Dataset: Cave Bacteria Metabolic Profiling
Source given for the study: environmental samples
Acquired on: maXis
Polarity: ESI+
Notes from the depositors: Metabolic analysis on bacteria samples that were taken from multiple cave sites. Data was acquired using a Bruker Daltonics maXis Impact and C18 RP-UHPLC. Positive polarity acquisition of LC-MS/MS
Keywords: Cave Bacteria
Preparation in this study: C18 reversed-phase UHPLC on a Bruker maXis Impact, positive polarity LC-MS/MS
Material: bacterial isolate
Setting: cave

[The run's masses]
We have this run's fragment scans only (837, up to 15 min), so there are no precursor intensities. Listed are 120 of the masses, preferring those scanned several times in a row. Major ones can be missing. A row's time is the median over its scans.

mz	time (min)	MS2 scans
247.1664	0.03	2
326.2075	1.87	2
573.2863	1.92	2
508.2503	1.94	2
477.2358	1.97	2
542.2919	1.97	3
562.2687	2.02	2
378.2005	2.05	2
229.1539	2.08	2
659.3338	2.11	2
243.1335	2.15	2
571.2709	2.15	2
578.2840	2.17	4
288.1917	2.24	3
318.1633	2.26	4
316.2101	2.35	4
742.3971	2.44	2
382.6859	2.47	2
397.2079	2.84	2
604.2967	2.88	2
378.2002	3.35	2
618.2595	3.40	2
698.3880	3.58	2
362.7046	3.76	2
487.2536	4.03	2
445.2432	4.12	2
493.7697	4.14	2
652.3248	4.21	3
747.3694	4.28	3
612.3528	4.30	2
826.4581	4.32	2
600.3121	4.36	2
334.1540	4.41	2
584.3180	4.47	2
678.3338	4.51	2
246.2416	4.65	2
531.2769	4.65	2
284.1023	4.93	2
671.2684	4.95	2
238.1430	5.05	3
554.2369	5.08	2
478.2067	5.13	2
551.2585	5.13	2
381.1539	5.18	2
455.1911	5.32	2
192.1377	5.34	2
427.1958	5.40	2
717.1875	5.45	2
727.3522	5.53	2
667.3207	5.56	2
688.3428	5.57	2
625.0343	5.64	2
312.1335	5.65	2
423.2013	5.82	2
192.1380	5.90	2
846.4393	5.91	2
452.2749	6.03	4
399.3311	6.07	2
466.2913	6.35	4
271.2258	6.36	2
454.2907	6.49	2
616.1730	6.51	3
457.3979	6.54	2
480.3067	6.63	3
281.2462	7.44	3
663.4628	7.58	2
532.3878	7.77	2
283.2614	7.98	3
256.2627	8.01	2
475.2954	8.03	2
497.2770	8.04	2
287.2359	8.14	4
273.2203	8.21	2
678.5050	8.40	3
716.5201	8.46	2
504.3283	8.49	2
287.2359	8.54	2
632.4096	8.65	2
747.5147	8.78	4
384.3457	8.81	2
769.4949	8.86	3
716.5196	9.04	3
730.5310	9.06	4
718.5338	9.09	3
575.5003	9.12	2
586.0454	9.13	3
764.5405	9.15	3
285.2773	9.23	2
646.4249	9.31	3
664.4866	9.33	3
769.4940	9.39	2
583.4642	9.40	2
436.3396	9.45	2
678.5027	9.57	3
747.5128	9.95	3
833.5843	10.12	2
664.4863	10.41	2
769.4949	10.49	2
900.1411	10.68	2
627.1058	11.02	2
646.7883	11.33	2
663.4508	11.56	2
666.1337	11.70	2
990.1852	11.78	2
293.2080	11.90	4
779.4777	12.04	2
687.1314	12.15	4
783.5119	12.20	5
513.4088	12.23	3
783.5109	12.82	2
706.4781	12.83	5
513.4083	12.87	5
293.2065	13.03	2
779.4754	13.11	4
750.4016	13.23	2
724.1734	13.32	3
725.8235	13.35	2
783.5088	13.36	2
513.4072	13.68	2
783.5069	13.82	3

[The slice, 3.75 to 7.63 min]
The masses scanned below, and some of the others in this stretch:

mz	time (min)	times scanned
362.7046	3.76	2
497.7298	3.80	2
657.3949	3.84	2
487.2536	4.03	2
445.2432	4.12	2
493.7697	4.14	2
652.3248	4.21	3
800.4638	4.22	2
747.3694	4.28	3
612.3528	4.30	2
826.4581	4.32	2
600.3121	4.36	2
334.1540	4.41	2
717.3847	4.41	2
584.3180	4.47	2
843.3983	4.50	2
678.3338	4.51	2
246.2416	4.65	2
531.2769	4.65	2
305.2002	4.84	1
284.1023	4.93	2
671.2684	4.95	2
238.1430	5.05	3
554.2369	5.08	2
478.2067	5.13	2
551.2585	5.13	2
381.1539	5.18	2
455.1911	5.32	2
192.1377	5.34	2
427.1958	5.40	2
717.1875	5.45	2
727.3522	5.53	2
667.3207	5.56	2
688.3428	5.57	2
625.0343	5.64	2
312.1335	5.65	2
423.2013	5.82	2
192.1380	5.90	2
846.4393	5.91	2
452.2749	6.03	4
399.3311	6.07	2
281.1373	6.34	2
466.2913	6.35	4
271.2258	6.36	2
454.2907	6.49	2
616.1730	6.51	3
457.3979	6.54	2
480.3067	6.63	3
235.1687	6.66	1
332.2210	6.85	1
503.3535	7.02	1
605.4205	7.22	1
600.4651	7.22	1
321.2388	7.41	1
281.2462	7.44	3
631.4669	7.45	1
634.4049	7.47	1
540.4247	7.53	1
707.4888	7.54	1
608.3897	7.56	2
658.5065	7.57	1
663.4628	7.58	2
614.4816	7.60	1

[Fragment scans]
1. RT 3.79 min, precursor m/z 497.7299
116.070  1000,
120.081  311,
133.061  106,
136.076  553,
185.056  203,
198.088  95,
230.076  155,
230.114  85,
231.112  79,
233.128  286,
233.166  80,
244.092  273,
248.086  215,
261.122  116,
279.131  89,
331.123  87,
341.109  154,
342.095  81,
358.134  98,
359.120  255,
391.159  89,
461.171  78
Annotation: Low-mass fragments fit 120.081 C8H10N+, 116.070 C5H10NO2+.

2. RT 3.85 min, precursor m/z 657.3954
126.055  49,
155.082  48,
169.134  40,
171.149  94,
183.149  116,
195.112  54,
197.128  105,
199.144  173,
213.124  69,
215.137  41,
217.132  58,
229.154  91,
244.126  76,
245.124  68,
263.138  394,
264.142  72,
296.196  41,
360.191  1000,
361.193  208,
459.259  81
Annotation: [M+H]+ of C34H52N6O7; a weak lead is CC(C)C(N)C(=O)NC(C(=O)NC(C(=O)N1CCCC1C(=O)N1CCCC1C(=O)NC(Cc1ccccc1)C(=O)O)C(C)C)C(C)C or something close to it. (p = 0.69). Class: Polypeptides.
Annotated peaks:
  263.138: C14H19N2O3+
  245.124: C9H17N4O4+
  244.126: C5H18N5O6+
  229.154: C11H21N2O3+
  217.132: C13H17N2O+
  213.124: C10H17N2O3+
  199.144: C10H19N2O2+
  197.128: C10H17N2O2+
  195.112: C10H15N2O2+
  183.149: C10H19N2O+
  171.149: C9H19N2O+
  169.134: C9H17N2O+
  155.082: C7H11N2O2+
  126.055: C6H8NO2+

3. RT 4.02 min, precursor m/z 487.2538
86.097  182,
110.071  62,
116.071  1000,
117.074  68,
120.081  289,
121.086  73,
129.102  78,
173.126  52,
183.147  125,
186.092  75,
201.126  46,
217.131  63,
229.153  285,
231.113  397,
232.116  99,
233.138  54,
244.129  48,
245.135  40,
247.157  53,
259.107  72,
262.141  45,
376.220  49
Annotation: Ion C25H35N4O6+, likely [M+H]+ of C25H34N4O6; structure open. (p = 0.85).
Annotated peaks:
  376.220: C20H30N3O4+ (C5H5NO2 lost)
  262.141: C10H20N3O5+
  259.107: C14H15N2O3+
  247.157: C13H19N4O+
  245.135: C19H17+
  244.129: C10H18N3O4+
  231.113: C13H15N2O2+
  229.153: C11H21N2O3+
  217.131: C8H17N4O3+
  186.092: C12H12NO+
  183.147: C10H19N2O+
  129.102: C6H13N2O+
  120.081: C8H10N+
  116.071: C5H10NO2+
  110.071: C5H8N3+
  86.097: C5H12N+

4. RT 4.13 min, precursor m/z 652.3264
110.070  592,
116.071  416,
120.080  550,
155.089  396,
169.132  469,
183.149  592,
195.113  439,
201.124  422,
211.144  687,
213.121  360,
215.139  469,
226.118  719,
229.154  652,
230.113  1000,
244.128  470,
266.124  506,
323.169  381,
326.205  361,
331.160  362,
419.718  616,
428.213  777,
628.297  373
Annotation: Low-mass fragments fit 116.071 C5H10NO2+.

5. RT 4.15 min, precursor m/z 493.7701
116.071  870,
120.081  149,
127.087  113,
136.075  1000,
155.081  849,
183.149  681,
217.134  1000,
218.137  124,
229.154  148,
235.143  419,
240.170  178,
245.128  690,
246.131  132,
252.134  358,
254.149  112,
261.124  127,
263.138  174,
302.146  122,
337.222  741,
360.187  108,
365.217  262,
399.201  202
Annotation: Low-mass fragments fit 116.071 C5H10NO2+.

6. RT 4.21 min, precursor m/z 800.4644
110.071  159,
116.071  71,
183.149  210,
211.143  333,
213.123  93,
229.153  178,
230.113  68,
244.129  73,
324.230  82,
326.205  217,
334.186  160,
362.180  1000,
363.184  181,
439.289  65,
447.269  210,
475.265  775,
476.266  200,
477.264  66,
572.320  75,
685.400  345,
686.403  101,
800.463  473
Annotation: Ion C40H62N7O10+, likely [M+H]+ of C40H61N7O10; structure open. This scan alone may not settle the call. (p = 0.71).
Annotated peaks:
  800.463: C40H62N7O10+ precursor
  229.153: C11H21N2O3+
  213.123: C10H17N2O3+
  183.149: C10H19N2O+
  116.071: C5H10NO2+
  110.071: C5H8N3+

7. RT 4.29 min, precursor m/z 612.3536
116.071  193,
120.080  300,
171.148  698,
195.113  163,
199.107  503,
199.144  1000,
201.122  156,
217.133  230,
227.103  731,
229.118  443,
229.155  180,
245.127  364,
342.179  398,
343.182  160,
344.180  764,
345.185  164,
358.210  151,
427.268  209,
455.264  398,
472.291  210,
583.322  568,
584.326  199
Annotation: Low-mass fragments fit 116.071 C5H10NO2+.

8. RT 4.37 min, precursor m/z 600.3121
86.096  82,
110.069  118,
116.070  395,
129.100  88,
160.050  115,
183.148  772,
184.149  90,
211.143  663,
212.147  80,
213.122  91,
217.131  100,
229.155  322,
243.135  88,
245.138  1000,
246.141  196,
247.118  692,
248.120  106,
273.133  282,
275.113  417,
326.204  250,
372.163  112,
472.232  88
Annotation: Tentative composition C29H42N7O7+. (p = 0.62).
Annotated peaks:
  229.155: C11H21N2O3+
  217.131: C8H17N4O3+
  211.143: C11H19N2O2+
  183.148: C10H19N2O+
  160.050: C8H6N3O+
  116.070: C5H10NO2+
  86.096: C5H12N+

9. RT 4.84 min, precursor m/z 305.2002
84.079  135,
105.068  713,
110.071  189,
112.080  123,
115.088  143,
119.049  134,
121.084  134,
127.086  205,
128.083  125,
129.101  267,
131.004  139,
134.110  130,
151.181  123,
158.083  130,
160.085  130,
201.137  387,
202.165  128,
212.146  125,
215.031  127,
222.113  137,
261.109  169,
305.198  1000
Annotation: Low-mass fragments fit 121.084 C5H13O3+, 115.088 C5H11N2O+.

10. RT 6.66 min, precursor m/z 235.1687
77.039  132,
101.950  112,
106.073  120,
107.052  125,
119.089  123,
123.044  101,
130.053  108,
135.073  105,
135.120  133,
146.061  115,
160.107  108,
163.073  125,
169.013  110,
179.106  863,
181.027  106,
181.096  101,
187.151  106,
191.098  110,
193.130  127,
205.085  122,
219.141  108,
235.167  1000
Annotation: Tentative composition C15H23O2+.

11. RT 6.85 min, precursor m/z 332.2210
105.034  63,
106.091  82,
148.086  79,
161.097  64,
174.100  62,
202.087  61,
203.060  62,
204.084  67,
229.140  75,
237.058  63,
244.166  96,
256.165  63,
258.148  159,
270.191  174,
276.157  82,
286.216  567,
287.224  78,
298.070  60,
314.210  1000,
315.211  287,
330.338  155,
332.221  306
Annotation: Tentative composition C20H30NO3+. (p = 0.80).
Annotated peaks:
  332.221: C20H30NO3+ precursor
  314.210: C20H28NO2+ (H2O lost)
  286.216: C19H28NO+ (CH2O2 lost)
  276.157: C16H22NO3+ (C4H8 lost)
  258.148: C16H20NO2+ (C4H10O lost)
  202.087: C12H12NO2+ (C8H18O lost)
  161.097: C11H13O+ (C9H17NO2 lost)
  105.034: C7H5O+

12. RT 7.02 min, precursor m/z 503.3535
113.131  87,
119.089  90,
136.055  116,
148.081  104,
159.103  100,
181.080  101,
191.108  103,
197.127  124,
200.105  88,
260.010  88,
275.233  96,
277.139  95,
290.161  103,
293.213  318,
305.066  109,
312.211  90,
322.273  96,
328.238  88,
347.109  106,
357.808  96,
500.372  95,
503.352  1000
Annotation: Tentative composition C25H52NaO8+. Another ion of the same compound would help confirm this.

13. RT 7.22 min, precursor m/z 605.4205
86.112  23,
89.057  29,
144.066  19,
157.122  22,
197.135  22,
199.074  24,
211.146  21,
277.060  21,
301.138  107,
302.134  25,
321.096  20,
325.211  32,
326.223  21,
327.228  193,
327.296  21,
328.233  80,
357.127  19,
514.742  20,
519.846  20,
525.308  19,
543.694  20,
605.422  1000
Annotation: [M+Na]+ of C30H62O10; a weak lead is Polidocanol, CCCCCCCCCCCCOCCOCCOCCOCCOCCOCCOCCOCCOCCO or something close to it. Another ion of the same compound would help confirm this. (p = 0.53).
Annotated peaks:
  605.422: C30H62NaO10+ precursor
  157.122: C9H17O2+

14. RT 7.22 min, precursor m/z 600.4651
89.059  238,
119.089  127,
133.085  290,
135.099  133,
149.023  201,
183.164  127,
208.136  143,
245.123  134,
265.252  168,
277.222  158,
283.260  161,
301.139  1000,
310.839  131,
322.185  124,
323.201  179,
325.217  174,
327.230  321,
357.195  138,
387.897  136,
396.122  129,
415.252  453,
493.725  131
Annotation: Appears at about the same time as scan 13, and the two masses fit one molecule, C30H62O10, as [M+Na]+ there and [M+NH4]+ here. That would make the ion C30H66NO10+.
Annotated peaks:
  415.252: C18H39O10+ (C12H27N lost)
  327.230: C22H31O2+
  325.217: C22H29O2+
  322.185: C14H28NO7+
  265.252: C18H33O+
  208.136: C12H18NO2+
  149.023: C8H5O3+
  133.085: C6H13O3+
  89.059: C4H9O2+

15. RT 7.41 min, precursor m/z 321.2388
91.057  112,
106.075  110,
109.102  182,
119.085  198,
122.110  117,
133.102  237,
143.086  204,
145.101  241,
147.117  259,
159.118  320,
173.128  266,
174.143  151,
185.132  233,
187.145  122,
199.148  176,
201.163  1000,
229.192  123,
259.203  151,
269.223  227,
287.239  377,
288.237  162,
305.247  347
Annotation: Tentative composition C20H33O3+. This scan alone may not settle the call. (p = 0.78).
Annotated peaks:
  259.203: C18H27O+ (C2H6O2 lost)
  201.163: C15H21+ (C5H12O3 lost)
  159.118: C12H15+ (C8H18O3 lost)
  147.117: C11H15+ (C9H18O3 lost)
  145.101: C11H13+ (C9H20O3 lost)
  143.086: C11H11+
  133.102: C10H13+ (C10H20O3 lost)
  119.085: C9H11+
  109.102: C8H13+

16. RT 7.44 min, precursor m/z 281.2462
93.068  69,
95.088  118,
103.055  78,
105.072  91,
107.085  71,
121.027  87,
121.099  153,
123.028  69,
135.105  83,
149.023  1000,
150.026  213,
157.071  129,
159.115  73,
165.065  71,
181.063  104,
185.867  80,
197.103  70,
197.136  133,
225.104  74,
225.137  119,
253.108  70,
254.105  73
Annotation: Tentative composition C18H33O2+. This scan alone may not settle the call. Some main peaks are unassigned, so the spectrum may be mixed.

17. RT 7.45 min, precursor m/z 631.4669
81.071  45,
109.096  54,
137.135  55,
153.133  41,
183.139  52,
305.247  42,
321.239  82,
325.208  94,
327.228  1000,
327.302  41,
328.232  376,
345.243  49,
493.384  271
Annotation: Tentative composition C40H64NaO4+. This scan alone may not settle the call. (p = 0.70).
Annotated peaks:
  493.384: C37H49+
  327.228: C20H32NaO2+
  321.239: C18H34NaO3+
  183.139: C11H19O2+
  81.071: C6H9+

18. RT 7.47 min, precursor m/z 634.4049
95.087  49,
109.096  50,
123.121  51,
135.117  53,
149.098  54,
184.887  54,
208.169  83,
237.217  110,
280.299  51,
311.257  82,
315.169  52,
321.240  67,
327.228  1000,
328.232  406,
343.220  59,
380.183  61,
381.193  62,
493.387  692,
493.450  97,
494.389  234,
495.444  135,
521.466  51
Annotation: Tentative composition C32H61NO9P+. This scan alone may not settle the call. (p = 0.73).
Annotated peaks:
  495.444: C31H59O4+ (CH2NO5P lost)
  493.387: C30H53O5+ (C2H8NO4P lost)
  380.183: C16H31NO7P+
  321.240: C20H33O3+
  311.257: C19H35O3+
  280.299: C19H38N+
  208.169: C13H22NO+
  135.117: C10H15+
  95.087: C7H11+

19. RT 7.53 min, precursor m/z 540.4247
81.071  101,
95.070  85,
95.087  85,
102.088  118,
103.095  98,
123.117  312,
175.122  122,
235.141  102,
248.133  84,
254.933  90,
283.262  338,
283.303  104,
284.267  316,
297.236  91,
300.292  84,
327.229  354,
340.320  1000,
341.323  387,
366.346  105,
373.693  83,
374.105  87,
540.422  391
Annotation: Tentative composition C31H58NO6+. This scan alone may not settle the call. (p = 0.78).
Annotated peaks:
  540.422: C31H58NO6+ precursor
  340.320: C21H42NO2+
  300.292: C18H38NO2+
  283.303: C19H39O+
  283.262: C18H35O2+
  123.117: C9H15+
  95.087: C7H11+
  81.071: C6H9+

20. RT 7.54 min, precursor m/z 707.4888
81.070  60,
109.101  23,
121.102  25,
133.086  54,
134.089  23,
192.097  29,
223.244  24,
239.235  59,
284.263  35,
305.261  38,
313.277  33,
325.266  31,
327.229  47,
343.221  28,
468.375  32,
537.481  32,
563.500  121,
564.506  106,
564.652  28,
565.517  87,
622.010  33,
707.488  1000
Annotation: Low-mass fragments fit 121.102 C9H13+. Formula candidates: C37H72O10P+, score 0.08.

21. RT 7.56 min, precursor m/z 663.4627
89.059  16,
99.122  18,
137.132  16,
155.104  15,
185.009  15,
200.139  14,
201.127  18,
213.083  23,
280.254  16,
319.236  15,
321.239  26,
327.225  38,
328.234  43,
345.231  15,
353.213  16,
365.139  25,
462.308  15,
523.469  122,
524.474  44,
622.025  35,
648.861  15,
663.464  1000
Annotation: Tentative composition C33H68NaO11+. Another ion of the same compound would help confirm this. (p = 0.69).
Annotated peaks:
  663.464: C33H68NaO11+ precursor
  523.469: C31H64NaO4+ (C2H4O7 lost)
  365.139: C13H26NaO10+
  345.231: C18H33O6+
  185.009: C7H5O6+
  155.104: C7H16NaO2+
  89.059: C4H9O2+

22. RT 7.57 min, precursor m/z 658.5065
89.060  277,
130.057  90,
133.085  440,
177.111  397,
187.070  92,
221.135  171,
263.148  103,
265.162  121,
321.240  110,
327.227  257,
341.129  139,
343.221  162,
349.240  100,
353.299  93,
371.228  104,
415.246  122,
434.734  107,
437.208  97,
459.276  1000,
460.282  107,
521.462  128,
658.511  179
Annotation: Ion C33H72NO11+, likely [M+NH4]+ of C33H68O11; structure open. This scan alone may not settle the call. (p = 0.70).
Annotated peaks:
  658.511: C33H72NO11+ precursor
  459.276: C20H43O11+ (C13H29N lost)
  371.228: C16H35O9+
  321.240: C20H33O3+
  263.148: C12H23O6+
  221.135: C17H17+
  177.111: C8H17O4+
  133.085: C6H13O3+
  89.060: C4H9O2+
Chance of each structure for C33H68O11 [M+NH4]+:
  C13-Alcohol-10-ethoxylate, CCCCCCCCCCCCCOCCOCCOCCOCCOCCOCCOCCOCCOCCOCCO: 0.19
  something else: 0.81

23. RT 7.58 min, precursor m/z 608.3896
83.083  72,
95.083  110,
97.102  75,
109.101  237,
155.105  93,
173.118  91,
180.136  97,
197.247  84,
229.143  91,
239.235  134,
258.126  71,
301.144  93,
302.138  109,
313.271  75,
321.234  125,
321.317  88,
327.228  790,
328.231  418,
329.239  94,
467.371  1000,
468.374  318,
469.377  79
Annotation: Likely the lipid PE 25:1;O (C30H58NO9P, [M+H]+). (p = 0.80).
Annotated peaks:
  467.371: C28H51O5+ (C2H8NO4P lost)
  321.317: C22H41O+
  313.271: C19H37O3+
  239.235: C16H31O+
  229.143: C12H21O4+
  173.118: C9H17O3+
  109.101: C8H13+
  97.102: C7H13+

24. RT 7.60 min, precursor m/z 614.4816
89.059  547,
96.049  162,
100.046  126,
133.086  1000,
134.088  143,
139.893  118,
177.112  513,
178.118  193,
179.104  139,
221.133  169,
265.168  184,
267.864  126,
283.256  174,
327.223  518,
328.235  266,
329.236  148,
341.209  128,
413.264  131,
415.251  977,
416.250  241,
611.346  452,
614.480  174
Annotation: Tentative composition C31H68NO10+. (p = 0.58).
Annotated peaks:
  614.480: C31H68NO10+ precursor
  416.250: C17H38NO10+ (C14H30 lost)
  415.251: C18H39O10+ (C13H29N lost)
  221.133: C17H17+
  177.112: C8H17O4+
  133.086: C6H13O3+
  89.059: C4H9O2+

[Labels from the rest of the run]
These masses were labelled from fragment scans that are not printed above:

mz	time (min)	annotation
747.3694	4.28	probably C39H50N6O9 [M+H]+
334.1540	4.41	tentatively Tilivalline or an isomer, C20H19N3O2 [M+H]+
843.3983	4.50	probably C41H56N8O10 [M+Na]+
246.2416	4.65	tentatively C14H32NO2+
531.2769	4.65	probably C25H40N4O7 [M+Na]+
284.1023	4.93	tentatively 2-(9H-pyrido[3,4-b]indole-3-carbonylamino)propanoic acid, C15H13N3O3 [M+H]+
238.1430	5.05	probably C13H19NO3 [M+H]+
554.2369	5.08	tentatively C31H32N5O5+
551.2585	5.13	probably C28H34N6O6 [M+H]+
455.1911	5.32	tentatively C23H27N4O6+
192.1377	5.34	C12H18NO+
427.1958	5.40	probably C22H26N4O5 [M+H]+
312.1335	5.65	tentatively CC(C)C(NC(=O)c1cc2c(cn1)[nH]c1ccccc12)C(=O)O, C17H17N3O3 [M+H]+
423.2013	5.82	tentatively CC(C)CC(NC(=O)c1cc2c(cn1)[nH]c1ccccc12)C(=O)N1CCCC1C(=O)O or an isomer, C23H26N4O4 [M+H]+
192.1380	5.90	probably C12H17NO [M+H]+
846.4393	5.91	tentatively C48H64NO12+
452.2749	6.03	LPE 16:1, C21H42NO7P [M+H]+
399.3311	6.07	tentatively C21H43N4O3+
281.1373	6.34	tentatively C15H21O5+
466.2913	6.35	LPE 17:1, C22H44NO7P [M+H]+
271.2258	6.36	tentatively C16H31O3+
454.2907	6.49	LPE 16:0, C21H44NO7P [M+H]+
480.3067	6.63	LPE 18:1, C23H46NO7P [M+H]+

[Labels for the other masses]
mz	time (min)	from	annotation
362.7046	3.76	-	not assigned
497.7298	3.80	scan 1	not assigned
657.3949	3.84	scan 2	tentatively CC(C)C(N)C(=O)NC(C(=O)NC(C(=O)N1CCCC1C(=O)N1CCCC1C(=O)NC(Cc1ccccc1)C(=O)O)C(C)C)C(C)C or an isomer, C34H52N6O7 [M+H]+
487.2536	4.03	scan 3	probably C25H34N4O6 [M+H]+
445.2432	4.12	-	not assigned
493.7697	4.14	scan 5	not assigned
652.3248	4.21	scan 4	not assigned
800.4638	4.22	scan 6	probably C40H61N7O10 [M+H]+
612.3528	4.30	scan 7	not assigned
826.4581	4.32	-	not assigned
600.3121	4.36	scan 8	tentatively C29H42N7O7+
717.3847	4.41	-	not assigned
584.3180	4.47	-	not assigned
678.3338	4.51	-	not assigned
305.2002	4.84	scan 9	not assigned
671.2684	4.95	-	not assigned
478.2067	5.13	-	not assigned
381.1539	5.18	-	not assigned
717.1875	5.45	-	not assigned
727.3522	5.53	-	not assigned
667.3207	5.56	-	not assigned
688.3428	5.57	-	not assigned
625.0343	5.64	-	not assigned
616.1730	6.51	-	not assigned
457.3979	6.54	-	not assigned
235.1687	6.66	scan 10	tentatively C15H23O2+
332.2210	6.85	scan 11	tentatively C20H30NO3+
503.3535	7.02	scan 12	tentatively C25H52NaO8+
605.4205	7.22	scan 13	tentatively Polidocanol or an isomer, C30H62O10 [M+Na]+, usually a lab contaminant
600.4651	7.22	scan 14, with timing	probably [M+NH4]+ of the molecule that gives 605.4205 (tentatively Polidocanol or an isomer), usually a lab contaminant
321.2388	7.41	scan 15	tentatively C20H33O3+
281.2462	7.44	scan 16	tentatively C18H33O2+ (the spectrum may be mixed)
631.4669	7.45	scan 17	tentatively C40H64NaO4+
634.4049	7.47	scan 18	tentatively C32H61NO9P+
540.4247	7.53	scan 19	tentatively C31H58NO6+
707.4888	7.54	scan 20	not assigned
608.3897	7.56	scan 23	likely PE 25:1;O, C30H58NO9P [M+H]+
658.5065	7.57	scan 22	probably C33H68O11 [M+NH4]+
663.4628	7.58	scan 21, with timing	probably [M+Na]+ of the molecule that gives 658.5065 (C33H68O11)
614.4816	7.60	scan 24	tentatively C31H68NO10+

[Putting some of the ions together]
- At 7.22 min, 2 masses probably come from one molecule, tentatively Polidocanol or an isomer (C30H62O10), usually a lab contaminant: 605.4205 [M+Na]+ and 600.4651 [M+NH4]+.
- At 7.57 min, 2 masses probably come from one molecule, C33H68O11: 658.5065 [M+NH4]+ and 663.4628 [M+Na]+.